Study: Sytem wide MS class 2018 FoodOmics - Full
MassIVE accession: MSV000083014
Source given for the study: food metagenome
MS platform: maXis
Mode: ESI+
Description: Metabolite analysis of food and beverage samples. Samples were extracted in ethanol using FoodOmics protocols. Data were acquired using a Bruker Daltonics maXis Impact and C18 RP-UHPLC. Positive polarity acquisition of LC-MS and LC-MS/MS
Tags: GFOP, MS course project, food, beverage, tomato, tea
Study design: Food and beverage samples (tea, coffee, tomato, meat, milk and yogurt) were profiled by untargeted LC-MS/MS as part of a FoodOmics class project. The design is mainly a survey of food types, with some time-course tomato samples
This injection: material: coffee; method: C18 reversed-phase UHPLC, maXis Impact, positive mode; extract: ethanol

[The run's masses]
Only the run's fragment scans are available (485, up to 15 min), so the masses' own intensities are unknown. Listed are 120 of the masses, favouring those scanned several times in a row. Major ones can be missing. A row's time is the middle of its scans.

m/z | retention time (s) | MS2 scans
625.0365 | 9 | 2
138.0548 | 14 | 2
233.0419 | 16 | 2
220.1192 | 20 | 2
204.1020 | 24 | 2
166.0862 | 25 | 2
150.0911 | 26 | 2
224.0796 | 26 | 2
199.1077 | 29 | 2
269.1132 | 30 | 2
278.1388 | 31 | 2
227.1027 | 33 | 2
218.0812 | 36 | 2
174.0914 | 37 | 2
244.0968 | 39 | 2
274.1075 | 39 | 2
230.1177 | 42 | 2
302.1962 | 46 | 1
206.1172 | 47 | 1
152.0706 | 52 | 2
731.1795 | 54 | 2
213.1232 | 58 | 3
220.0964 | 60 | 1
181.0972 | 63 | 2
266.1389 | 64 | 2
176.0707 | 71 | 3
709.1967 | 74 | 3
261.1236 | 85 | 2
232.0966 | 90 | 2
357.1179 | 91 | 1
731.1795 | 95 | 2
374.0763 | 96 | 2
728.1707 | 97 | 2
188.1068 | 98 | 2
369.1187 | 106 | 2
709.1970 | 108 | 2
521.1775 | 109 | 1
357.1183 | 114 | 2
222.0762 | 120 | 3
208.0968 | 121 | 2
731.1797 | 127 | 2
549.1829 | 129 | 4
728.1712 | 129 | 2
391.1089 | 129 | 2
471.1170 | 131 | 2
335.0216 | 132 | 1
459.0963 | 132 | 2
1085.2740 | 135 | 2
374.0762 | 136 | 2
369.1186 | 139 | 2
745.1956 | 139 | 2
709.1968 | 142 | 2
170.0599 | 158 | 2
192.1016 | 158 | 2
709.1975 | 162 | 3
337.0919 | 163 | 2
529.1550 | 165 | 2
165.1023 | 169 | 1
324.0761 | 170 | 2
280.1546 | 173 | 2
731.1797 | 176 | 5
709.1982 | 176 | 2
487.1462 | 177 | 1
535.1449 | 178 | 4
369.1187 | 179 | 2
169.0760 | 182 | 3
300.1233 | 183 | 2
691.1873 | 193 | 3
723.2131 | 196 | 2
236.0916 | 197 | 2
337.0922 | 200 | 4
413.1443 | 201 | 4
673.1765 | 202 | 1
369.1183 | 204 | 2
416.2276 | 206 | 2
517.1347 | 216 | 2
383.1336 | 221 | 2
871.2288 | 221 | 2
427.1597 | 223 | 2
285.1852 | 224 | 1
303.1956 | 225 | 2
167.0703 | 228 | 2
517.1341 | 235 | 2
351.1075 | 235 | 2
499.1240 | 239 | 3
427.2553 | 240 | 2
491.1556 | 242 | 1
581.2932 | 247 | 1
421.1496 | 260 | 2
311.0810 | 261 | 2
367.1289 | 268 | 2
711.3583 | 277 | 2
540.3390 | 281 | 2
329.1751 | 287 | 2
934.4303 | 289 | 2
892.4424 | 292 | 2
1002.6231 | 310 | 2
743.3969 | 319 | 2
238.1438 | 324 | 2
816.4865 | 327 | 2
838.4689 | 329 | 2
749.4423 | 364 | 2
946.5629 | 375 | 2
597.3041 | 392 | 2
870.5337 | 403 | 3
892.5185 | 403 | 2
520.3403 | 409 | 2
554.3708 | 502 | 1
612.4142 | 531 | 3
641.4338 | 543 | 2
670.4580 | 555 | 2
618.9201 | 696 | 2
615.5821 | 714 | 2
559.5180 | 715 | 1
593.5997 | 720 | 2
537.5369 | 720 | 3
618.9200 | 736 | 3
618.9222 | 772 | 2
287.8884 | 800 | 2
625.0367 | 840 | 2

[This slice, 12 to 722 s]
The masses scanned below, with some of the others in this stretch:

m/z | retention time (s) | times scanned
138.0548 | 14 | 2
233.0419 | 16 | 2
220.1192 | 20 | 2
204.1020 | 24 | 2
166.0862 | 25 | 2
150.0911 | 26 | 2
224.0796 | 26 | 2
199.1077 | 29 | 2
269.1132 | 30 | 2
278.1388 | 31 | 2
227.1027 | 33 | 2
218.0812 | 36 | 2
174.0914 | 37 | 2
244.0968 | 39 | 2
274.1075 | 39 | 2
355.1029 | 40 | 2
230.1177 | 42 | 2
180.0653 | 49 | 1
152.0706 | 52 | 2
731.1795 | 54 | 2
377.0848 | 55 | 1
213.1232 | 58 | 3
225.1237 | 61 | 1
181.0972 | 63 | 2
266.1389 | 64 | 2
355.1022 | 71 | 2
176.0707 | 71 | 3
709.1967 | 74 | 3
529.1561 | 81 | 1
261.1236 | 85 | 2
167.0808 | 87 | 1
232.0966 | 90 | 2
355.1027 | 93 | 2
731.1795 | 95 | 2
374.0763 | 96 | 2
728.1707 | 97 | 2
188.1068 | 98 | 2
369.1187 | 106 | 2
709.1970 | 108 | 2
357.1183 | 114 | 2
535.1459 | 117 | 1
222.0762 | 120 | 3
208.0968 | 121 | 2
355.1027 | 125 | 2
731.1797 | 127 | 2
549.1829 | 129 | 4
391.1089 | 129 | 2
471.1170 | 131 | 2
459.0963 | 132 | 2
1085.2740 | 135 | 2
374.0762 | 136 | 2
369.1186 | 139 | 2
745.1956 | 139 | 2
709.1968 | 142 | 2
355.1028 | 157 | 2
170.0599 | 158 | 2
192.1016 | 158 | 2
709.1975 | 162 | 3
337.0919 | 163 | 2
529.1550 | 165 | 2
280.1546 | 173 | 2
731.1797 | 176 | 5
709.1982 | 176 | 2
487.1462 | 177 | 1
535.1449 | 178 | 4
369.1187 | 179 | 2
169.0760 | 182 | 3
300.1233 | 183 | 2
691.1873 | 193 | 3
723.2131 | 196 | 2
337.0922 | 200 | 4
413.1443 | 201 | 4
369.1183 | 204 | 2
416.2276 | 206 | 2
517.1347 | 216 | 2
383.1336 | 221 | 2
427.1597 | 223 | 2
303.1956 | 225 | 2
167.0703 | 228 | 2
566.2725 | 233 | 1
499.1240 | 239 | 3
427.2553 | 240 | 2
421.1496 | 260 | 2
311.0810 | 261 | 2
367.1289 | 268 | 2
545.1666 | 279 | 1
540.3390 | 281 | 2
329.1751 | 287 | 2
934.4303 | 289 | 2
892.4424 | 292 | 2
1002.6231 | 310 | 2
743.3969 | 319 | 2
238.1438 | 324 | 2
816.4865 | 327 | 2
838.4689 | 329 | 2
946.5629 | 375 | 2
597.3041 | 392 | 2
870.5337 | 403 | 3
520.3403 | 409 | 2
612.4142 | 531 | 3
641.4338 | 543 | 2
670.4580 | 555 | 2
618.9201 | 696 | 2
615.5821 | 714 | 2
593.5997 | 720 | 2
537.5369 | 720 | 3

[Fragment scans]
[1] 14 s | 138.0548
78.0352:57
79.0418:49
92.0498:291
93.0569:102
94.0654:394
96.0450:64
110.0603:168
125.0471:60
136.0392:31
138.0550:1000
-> Ion formula C7H8NO2+; adduct and structure open. (p = 1.00) Likely class: Pyridines and derivatives.

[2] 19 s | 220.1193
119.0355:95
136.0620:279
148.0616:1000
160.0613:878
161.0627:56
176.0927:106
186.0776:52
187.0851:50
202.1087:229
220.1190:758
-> Ion formula C10H14N5O+; adduct and structure open. (p = 1.00) Likely class: Imidazopyrimidines.

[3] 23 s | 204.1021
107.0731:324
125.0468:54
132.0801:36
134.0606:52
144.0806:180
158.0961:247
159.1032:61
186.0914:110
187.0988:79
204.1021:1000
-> Fragment formulas: 158.0961 C11H12N+, 144.0806 C10H10N+. Ion formula C12H14NO2+; adduct and structure open. (p = 0.99)

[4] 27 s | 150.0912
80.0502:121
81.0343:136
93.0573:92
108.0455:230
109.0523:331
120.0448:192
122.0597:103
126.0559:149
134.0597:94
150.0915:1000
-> Ion formula C9H12NO+; adduct and structure open. (p = 0.99)

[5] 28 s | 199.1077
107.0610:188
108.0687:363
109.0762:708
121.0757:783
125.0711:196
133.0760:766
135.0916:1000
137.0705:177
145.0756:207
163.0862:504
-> C9H15N2O3+; most likely C9H14N2O3 as [M+H]+. No structure assigned. (p = 1.00). Likely class: Diazines.
Chance of each structure for C9H14N2O3 [M+H]+:
- 2-Methyl-3-(2',3',4'-trihydroxybutyl)pyrazine, Cc1nccnc1CC(O)C(O)CO, p=0.36
- 4-(6-methylpyrazin-2-yl)butane-1,2,3-triol, Cc1cncc(CC(O)C(O)CO)n1, p=0.17
- other, p=0.47

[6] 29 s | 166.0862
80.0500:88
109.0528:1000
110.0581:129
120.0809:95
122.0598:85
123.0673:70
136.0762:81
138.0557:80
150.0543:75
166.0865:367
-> C9H12NO2+; most likely C9H11NO2 as [M+H]+. No structure assigned. (p = 0.81)

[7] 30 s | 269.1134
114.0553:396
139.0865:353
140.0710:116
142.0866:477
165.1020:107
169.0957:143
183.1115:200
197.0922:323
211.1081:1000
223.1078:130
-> Peaks explained: 211.1081 C10H15N2O3+, 142.0866 C7H12NO2+, 114.0553 C5H8NO2+. Best ion formula, uncertain: C12H17N2O5+. (p = 0.69)

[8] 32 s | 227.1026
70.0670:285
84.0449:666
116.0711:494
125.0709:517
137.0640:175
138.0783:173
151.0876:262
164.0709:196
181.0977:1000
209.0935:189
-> C10H15N2O4+; most likely C10H14N2O4 as [M+H]+. No structure assigned. (p = 0.96) Likely class: Carboxylic acids and derivatives.

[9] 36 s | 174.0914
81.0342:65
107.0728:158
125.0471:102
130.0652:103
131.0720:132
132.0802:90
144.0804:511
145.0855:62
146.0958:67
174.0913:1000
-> Ion formula C11H12NO+; adduct and structure open. (p = 0.99).
Chance of each structure:
- C[n+]1cccc(Cc2ccco2)c1 as [M]+ (in silico), p=0.06
- 5-(furan-2-ylmethyl)-2-methylpyridine, Cc1ccc(Cc2ccco2)cn1 as [M+H]+, p=0.04
- other, p=0.90

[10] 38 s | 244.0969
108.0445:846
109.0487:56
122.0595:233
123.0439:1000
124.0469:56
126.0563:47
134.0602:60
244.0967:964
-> C14H14NO3+; most likely C14H13NO3 as [M+H]+. No structure assigned. (p = 0.82)

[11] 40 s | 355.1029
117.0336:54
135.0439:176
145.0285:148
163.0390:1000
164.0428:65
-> Fragments: 145.0285 C9H5O2+, 135.0439 C8H7O2+, 117.0336 C8H5O+. Level 2: Chlorogenic Acid | C16H18O9 | [M+H]+ | c1c(C=CC(=O)OC2CC(O)(C(=O)O)CC(O)C2O)ccc(O)c1O Could also be Cryptochlorogenic acid (O=C(C=Cc1ccc(O)c(O)c1)OC1C(O)CC(O)(C(=O)O)CC1O). (Organic oxygen compounds > Organooxygen compounds)

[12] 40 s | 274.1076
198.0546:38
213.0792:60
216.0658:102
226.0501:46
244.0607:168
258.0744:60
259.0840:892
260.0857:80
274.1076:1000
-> C15H16NO4+; most likely C15H15NO4 as [M+H]+. No structure assigned. (p = 0.98)

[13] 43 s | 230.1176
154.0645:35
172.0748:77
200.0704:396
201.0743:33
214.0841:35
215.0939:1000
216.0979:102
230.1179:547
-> C14H16NO2+; most likely C14H15NO2 as [M+H]+. No structure assigned. (p = 0.98)

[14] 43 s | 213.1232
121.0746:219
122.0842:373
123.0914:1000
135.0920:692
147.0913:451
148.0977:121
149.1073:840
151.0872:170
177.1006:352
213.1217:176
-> C10H17N2O3+; most likely C10H16N2O3 as [M+H]+. No structure assigned. (p = 0.99).
Chance of each structure for C10H16N2O3 [M+H]+:
- 4-(5,6-dimethylpyrazin-2-yl)butane-1,2,3-triol, Cc1ncc(CC(O)C(O)CO)nc1C, p=0.13
- Cc1cnc(C)c(CC(O)C(O)CO)n1 (in silico), p=0.06
- Cc1cnc(CC(O)C(O)CO)c(C)n1 (in silico), p=0.03
- other, p=0.78

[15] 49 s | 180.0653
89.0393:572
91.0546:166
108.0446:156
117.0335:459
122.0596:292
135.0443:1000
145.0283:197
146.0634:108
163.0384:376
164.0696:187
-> Mass differences fit H2O + NH3 to 145.0283, CH3NO to 135.0443. C9H10NO3+; most likely C9H9NO3 as [M+H]+. No structure assigned. (p = 0.78).
Chance of each structure for C9H9NO3 [M+H]+:
- 3-(3,4-dihydroxyphenyl)prop-2-enamide, NC(=O)C=Cc1ccc(O)c(O)c1, p=0.35
- other, p=0.65

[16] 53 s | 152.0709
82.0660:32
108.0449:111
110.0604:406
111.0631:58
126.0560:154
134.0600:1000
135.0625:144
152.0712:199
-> C8H10NO2+; most likely C8H9NO2 as [M+H]+. No structure assigned. (p = 0.98)

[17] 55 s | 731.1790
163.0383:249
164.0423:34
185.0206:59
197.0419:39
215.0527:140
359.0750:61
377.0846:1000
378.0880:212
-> Ion formula C32H36NaO18+; adduct and structure open. (p = 1.00)

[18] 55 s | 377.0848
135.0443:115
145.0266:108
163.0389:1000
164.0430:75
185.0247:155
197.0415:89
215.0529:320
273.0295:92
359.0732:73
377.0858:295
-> Neutral formula C16H18O9 ([M+Na]+); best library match Chlorogenic Acid, SMILES C1C(OC(=O)C=Cc2ccc(O)c(O)c2)C(O)C(O)CC1(O)C(=O)O.

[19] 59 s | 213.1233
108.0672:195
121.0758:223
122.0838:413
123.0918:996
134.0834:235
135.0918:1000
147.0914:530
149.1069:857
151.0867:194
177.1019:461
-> Peaks explained: 149.1069 C9H13N2+, 135.0918 C8H11N2+, 123.0918 C7H11N2+. C10H17N2O3+; most likely C10H16N2O3 as [M+H]+. No structure assigned. (p = 0.98). Likely class: Diazines.
Chance of each structure for C10H16N2O3 [M+H]+:
- 4-(5,6-dimethylpyrazin-2-yl)butane-1,2,3-triol, Cc1ncc(CC(O)C(O)CO)nc1C, p=0.13
- Cc1cnc(C)c(CC(O)C(O)CO)n1 (in silico), p=0.06
- Cc1cnc(CC(O)C(O)CO)c(C)n1 (in silico), p=0.03
- other, p=0.78

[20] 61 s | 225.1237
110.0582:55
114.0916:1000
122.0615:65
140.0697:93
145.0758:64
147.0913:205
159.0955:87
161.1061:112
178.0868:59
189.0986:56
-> C11H17N2O3+; most likely C11H16N2O3 as [M+H]+. No structure assigned. (p = 0.81)

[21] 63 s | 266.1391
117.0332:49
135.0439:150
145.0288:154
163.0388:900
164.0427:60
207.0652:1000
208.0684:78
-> Fragments: 207.0652 C11H11O4+, 145.0288 C9H5O2+, 135.0439 C8H7O2+. [M]+, C14H20NO4, C[N+](C)(C)CCOC(=O)C=Cc1ccc(O)c(O)c1, Caffeoylcholine [level 2]

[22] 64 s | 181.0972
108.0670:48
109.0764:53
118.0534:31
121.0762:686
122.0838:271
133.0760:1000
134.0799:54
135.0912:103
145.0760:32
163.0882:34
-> Peaks explained: 135.0912 C8H11N2+, 133.0760 C8H9N2+, 121.0762 C7H9N2+, 109.0764 C6H9N2+. Ion formula C9H13N2O2+; adduct and structure open. (p = 1.00)

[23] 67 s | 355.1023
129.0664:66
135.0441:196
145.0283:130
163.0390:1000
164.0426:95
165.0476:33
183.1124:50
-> [M+H]+ of C16H18O9, probably Chlorogenic Acid, O=C(C=Cc1ccc(O)c(O)c1)OC1CC(O)(C(=O)O)CC(O)C1O. (p = 0.86). Likely class: Cinnamic acids and derivatives.
Chance of each structure for C16H18O9 [M+H]+:
- Chlorogenic Acid, O=C(C=Cc1ccc(O)c(O)c1)OC1CC(O)(C(=O)O)CC(O)C1O, p=0.86
- Cryptochlorogenic acid, O=C(C=Cc1ccc(O)c(O)c1)OC1C(O)CC(O)(C(=O)O)CC1O, p=0.04
- other, p=0.10

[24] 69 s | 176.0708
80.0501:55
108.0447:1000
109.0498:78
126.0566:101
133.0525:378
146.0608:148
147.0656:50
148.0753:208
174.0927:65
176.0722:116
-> Fragment formulas: 148.0753 C9H10NO+, 108.0447 C6H6NO+. C10H10NO2+; most likely C10H9NO2 as [M+H]+. No structure assigned. (p = 0.97).
Chance of each structure for C10H9NO2 [M+H]+:
- Oc1ccc(Cc2ccco2)nc1 (in silico), p=0.17
- other, p=0.83

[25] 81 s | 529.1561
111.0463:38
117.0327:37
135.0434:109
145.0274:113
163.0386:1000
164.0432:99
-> Best ion formula, uncertain: C23H29O14+. (p = 0.55)

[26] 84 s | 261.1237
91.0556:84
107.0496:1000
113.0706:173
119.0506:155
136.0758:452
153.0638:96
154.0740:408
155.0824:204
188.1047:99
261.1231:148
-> Assigned product ions: 155.0824 C7H11N2O2+, 136.0758 C8H10NO+, 113.0706 C5H9N2O+, 107.0496 C7H7O+. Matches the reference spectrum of cyclo(tyrosyl-prolyl). Formula C14H16N2O3, ion [M+H]+, structure O=C1C(Cc2ccc(O)cc2)N=C(O)C2CCCN12.

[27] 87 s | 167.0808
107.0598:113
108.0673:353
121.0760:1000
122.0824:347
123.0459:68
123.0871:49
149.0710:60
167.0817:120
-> Mass differences fit CH2O2 to 121.0760, C2H4O2 to 107.0598. By mass alone: 121.0760 C7H9N2+, 107.0598 C6H7N2+.

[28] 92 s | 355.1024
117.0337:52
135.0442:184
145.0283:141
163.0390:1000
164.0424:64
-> Peaks explained: 145.0283 C9H5O2+, 135.0442 C8H7O2+, 117.0337 C8H5O+. Putatively Chlorogenic Acid (C16H18O9, [M+H]+): O=C(C=Cc1ccc(O)c(O)c1)OC1CC(O)(C(=O)O)CC(O)C1O Alternative with the same formula: Cryptochlorogenic acid (O=C(C=Cc1ccc(O)c(O)c1)OC1C(O)CC(O)(C(=O)O)CC1O).

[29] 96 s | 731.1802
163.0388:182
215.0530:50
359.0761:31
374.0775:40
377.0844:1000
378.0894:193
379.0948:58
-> Fragment formulas: 377.0844 C16H18NaO9+, 215.0530 C7H12NaO6+. Ion formula C32H36NaO18+; adduct and structure open. (p = 1.00) Likely class: Organooxygen compounds.

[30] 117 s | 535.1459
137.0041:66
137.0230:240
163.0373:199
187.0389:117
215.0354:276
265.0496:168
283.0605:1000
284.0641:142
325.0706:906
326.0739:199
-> Best ion formula, uncertain: C25H27O13+. (p = 0.73)

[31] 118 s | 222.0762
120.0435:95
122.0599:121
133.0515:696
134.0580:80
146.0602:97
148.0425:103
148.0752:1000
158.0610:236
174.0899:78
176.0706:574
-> Fragment formulas: 176.0706 C10H10NO2+, 148.0752 C9H10NO+. C11H12NO4+; most likely C11H11NO4 as [M+H]+. No structure assigned. (p = 0.98).
Chance of each structure for C11H11NO4 [M+H]+:
- 1-(4-hydroxyphenyl)-5-oxopyrrolidine-2-carboxylic acid, O=C(O)C1CCC(=O)N1c1ccc(O)cc1, p=0.31
- O=C(O)C1CCc2ccc(O)cc2NC1=O, p=0.07
- O=C1CCC(C(=O)O)c2cc(O)ccc2N1, p=0.04
- O=C1CCC(C(=O)O)Nc2ccc(O)cc21 (in silico), p=0.03
- other, p=0.55

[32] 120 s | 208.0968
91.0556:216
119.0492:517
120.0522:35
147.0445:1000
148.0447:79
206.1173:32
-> Ion formula C11H14NO3+; adduct and structure open. (p = 1.00) Likely class: Cinnamic acids and derivatives.

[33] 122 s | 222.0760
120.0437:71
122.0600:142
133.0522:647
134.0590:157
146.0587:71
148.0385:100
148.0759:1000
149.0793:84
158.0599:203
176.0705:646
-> Fragments: 176.0705 C10H10NO2+, 148.0759 C9H10NO+. Ion formula C11H12NO4+; adduct and structure open. (p = 1.00)

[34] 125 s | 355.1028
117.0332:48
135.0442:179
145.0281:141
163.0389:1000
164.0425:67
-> [M+H]+ of Chlorogenic Acid (C16H18O9); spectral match. O=C(C=Cc1ccc(O)c(O)c1)OC1CC(O)(C(=O)O)CC(O)C1O Could also be Cryptochlorogenic acid (O=C(C=Cc1ccc(O)c(O)c1)OC1C(O)CC(O)(C(=O)O)CC1O). (Organic oxygen compounds > Organooxygen compounds)

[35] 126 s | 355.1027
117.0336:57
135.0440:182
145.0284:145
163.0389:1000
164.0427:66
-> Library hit: Chlorogenic Acid; C16H18O9; [M+H]+; C1(O)CC(O)(C(=O)O)CC(OC(=O)C=Cc2ccc(O)c(O)c2)C1O. The isomer Cryptochlorogenic acid (O=C(C=Cc1ccc(O)c(O)c1)OC1C(O)CC(O)(C(=O)O)CC1O) fits about as well. (Organooxygen compounds)

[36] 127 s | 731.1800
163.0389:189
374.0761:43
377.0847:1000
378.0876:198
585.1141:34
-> Ion formula C32H36NaO18+; adduct and structure open. (p = 1.00)

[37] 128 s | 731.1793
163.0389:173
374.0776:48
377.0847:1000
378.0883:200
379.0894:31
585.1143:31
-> Ion formula C32H36NaO18+; adduct and structure open. (p = 1.00) Likely class: Organooxygen compounds.

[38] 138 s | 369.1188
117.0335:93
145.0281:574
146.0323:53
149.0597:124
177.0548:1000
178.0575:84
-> Fragment formulas: 177.0548 C10H9O3+, 149.0597 C9H9O2+, 145.0281 C9H5O2+, 117.0335 C8H5O+. 3-O-Feruloylquinic acid, COc1cc(C=CC(=O)OC2CC(O)(C(=O)O)CC(O)C2O)ccc1O or a close isomer (C17H20O9, [M+H]+). (p = 0.96).
Chance of each structure for C17H20O9 [M+H]+:
- 3-O-Feruloylquinic acid, COc1cc(C=CC(=O)OC2CC(O)(C(=O)O)CC(O)C2O)ccc1O, p=0.38
- COc1ccc(C=CC(=O)OC2CC(O)(C(=O)O)CC(O)C2O)cc1O, p=0.08
- 4-Feruloylquinic acid, COc1cc(C=CC(=O)OC2C(O)CC(O)(C(=O)O)CC2O)ccc1O, p=0.04
- other, p=0.50

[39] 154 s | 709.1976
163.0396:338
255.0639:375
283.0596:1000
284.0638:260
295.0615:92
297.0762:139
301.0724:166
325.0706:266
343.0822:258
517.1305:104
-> Fragment formulas: 343.0822 C18H15O7+, 325.0706 C18H13O6+, 283.0596 C16H11O5+. Ion formula C32H37O18+; adduct and structure open. (p = 0.92)

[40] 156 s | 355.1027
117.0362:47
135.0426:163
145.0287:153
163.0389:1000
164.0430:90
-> Putatively Chlorogenic Acid (C16H18O9, [M+H]+): C1C(O)C(O)C(OC(=O)C=Cc2ccc(O)c(O)c2)CC1(O)C(=O)O Alternative with the same formula: Cryptochlorogenic acid (O=C(C=Cc1ccc(O)c(O)c1)OC1C(O)CC(O)(C(=O)O)CC1O). Compound class: Organic oxygen compounds > Organooxygen compounds.

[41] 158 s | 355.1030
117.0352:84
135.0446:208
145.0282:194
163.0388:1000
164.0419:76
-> [M+H]+, C16H18O9, O=C(C=Cc1ccc(O)c(O)c1)OC1CC(O)(C(=O)O)CC(O)C1O, Chlorogenic Acid [level 2] The isomer Cryptochlorogenic acid (O=C(C=Cc1ccc(O)c(O)c1)OC1C(O)CC(O)(C(=O)O)CC1O) fits about as well.

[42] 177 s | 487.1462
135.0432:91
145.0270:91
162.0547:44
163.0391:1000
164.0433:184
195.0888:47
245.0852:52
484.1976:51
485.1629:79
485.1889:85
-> Ranked ion formulas (unconfirmed): C22H23N4O9+, score 0.11.

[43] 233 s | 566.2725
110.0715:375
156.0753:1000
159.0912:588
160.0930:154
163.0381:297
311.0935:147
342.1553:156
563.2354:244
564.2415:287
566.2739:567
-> Best ion formula, uncertain: C28H36N7O6+. (p = 0.87).
Chance of each structure for C28H35N7O6 [M+H]+:
- CC(C)CC1NC(=O)CCC(C(=O)NC(Cc2c[nH]c3ccccc23)C(=O)NC(Cc2cnc[nH]2)C(=O)O)NC1=O, p=0.14
- CCC(C)C(NC(=O)C1CCC(=O)N1)C(=O)NC(Cc1c[nH]c2ccccc12)C(=O)NC(Cc1cnc[nH]1)C(=O)O (in silico), p=0.04
- other, p=0.82

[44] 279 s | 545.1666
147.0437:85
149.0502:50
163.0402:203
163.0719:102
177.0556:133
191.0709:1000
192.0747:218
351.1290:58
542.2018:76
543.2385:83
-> C27H29O12+; most likely C27H28O12 as [M+H]+. No structure assigned. This scan alone may not settle the call. (p = 0.78)

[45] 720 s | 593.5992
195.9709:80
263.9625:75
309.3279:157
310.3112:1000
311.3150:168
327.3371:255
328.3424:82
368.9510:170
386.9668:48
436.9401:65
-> Likely CCCCCCCCCCCCCCCCCC(=O)NCCNC(=O)CCCCCCCCCCCCCCCCC or a close isomer (C38H76N2O2, [M+H]+). (p = 0.74)

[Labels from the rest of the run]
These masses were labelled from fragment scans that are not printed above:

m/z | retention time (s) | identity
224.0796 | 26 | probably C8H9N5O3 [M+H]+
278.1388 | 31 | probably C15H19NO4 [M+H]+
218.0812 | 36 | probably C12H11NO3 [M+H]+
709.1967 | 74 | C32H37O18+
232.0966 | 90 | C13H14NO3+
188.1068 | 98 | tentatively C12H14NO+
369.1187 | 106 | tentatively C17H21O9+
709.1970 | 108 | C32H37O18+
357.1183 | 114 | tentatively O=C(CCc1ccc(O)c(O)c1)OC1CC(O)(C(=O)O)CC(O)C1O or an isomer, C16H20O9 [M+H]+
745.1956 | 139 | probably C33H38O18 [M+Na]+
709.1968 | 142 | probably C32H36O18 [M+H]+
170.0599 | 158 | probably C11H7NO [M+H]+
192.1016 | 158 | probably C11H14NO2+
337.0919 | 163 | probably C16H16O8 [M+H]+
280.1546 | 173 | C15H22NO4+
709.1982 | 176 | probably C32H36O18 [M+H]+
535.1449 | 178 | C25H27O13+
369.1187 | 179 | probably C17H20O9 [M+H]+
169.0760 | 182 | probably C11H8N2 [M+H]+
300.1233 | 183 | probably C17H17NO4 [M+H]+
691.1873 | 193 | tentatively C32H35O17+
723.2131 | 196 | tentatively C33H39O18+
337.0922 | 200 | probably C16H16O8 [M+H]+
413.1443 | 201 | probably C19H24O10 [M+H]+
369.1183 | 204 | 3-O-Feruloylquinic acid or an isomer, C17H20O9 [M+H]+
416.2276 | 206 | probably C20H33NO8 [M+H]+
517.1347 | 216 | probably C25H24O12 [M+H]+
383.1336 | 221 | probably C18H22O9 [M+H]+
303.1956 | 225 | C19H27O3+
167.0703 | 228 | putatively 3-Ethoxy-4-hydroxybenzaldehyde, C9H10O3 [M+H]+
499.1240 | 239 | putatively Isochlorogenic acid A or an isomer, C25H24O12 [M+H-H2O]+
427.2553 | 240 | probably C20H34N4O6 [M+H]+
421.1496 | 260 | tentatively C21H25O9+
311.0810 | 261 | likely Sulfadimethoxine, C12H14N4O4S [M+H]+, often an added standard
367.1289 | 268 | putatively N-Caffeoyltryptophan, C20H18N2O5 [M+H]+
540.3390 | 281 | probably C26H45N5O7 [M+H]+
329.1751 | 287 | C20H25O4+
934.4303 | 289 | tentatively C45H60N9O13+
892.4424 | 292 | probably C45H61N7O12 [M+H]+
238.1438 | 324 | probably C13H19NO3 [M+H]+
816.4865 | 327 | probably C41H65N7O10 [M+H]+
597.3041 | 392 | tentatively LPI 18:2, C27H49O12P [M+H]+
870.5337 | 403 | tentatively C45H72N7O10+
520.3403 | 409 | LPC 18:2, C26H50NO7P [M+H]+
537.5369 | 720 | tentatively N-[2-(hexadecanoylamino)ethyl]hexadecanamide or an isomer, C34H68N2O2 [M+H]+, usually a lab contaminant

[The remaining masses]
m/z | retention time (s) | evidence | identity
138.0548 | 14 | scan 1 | C7H8NO2+
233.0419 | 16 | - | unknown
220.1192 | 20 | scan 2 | C10H14N5O+
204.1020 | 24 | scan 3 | C12H14NO2+
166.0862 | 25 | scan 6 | probably C9H11NO2 [M+H]+
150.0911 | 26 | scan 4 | C9H12NO+
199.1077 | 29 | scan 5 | probably C9H14N2O3 [M+H]+
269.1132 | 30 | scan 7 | tentatively C12H17N2O5+
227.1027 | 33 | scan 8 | probably C10H14N2O4 [M+H]+
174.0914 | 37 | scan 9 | C11H12NO+
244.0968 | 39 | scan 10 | probably C14H13NO3 [M+H]+
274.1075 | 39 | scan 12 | probably C15H15NO4 [M+H]+
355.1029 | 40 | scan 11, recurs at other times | putatively Chlorogenic Acid or an isomer, C16H18O9 [M+H]+ (perhaps background, or a peak's tail)
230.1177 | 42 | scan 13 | probably C14H15NO2 [M+H]+
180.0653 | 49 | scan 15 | probably C9H9NO3 [M+H]+
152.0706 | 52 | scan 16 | probably C8H9NO2 [M+H]+
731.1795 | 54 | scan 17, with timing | probably [2M+Na]+ of the molecule that gives 377.0848 (putatively Chlorogenic Acid)
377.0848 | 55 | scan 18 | putatively Chlorogenic Acid, C16H18O9 [M+Na]+
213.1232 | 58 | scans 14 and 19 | probably C10H16N2O3 [M+H]+
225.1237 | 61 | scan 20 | probably C11H16N2O3 [M+H]+
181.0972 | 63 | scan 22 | C9H13N2O2+
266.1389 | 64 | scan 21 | putatively Caffeoylcholine, C14H20NO4 [M]+
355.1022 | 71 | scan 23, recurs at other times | likely Chlorogenic Acid, C16H18O9 [M+H]+ (perhaps background, or a peak's tail)
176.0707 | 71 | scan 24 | probably C10H9NO2 [M+H]+
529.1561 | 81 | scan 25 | tentatively C23H29O14+
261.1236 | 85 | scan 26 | putatively cyclo(tyrosyl-prolyl), C14H16N2O3 [M+H]+
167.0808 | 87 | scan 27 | unknown
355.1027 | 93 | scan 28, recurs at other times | putatively Chlorogenic Acid or an isomer, C16H18O9 [M+H]+ (perhaps background, or a peak's tail)
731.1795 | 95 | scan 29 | C32H36NaO18+
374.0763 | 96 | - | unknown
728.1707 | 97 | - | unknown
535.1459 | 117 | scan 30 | tentatively C25H27O13+
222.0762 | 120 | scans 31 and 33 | probably C11H11NO4 [M+H]+
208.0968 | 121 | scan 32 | C11H14NO3+
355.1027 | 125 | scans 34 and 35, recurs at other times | putatively Chlorogenic Acid or an isomer, C16H18O9 [M+H]+ (perhaps background, or a peak's tail)
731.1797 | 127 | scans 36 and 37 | C32H36NaO18+
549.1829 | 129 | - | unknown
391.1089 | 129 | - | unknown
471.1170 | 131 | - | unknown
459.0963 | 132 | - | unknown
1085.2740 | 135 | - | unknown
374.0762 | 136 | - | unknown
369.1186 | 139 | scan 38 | 3-O-Feruloylquinic acid or an isomer, C17H20O9 [M+H]+
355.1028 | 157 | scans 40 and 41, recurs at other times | putatively Chlorogenic Acid or an isomer, C16H18O9 [M+H]+ (perhaps background, or a peak's tail)
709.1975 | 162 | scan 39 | C32H37O18+
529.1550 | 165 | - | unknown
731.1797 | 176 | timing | probably [M+Na]+ of the molecule that gives 709.1982 (C32H36O18)
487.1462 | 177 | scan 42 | unknown
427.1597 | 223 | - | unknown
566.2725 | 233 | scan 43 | tentatively C28H36N7O6+
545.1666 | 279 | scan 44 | probably C27H28O12 [M+H]+
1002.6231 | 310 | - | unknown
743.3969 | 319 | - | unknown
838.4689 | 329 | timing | probably [M+Na]+ of the molecule that gives 816.4865 (C41H65N7O10)
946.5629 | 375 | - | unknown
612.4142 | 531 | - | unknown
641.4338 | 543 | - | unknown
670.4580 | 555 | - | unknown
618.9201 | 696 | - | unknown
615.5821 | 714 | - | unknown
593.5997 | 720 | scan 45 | likely CCCCCCCCCCCCCCCCCC(=O)NCCNC(=O)CCCCCCCCCCCCCCCCC or an isomer, C38H76N2O2 [M+H]+, usually a lab contaminant

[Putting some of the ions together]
- At 55 s, 2 masses probably come from one molecule, putatively Chlorogenic Acid (C16H18O9): 377.0848 [M+Na]+ and 731.1795 [2M+Na]+.
- At 176 s, 2 masses probably come from one molecule, C32H36O18: 709.1982 [M+H]+ and 731.1797 [M+Na]+.
- At 327 s, 2 masses probably come from one molecule, C41H65N7O10: 816.4865 [M+H]+ and 838.4689 [M+Na]+.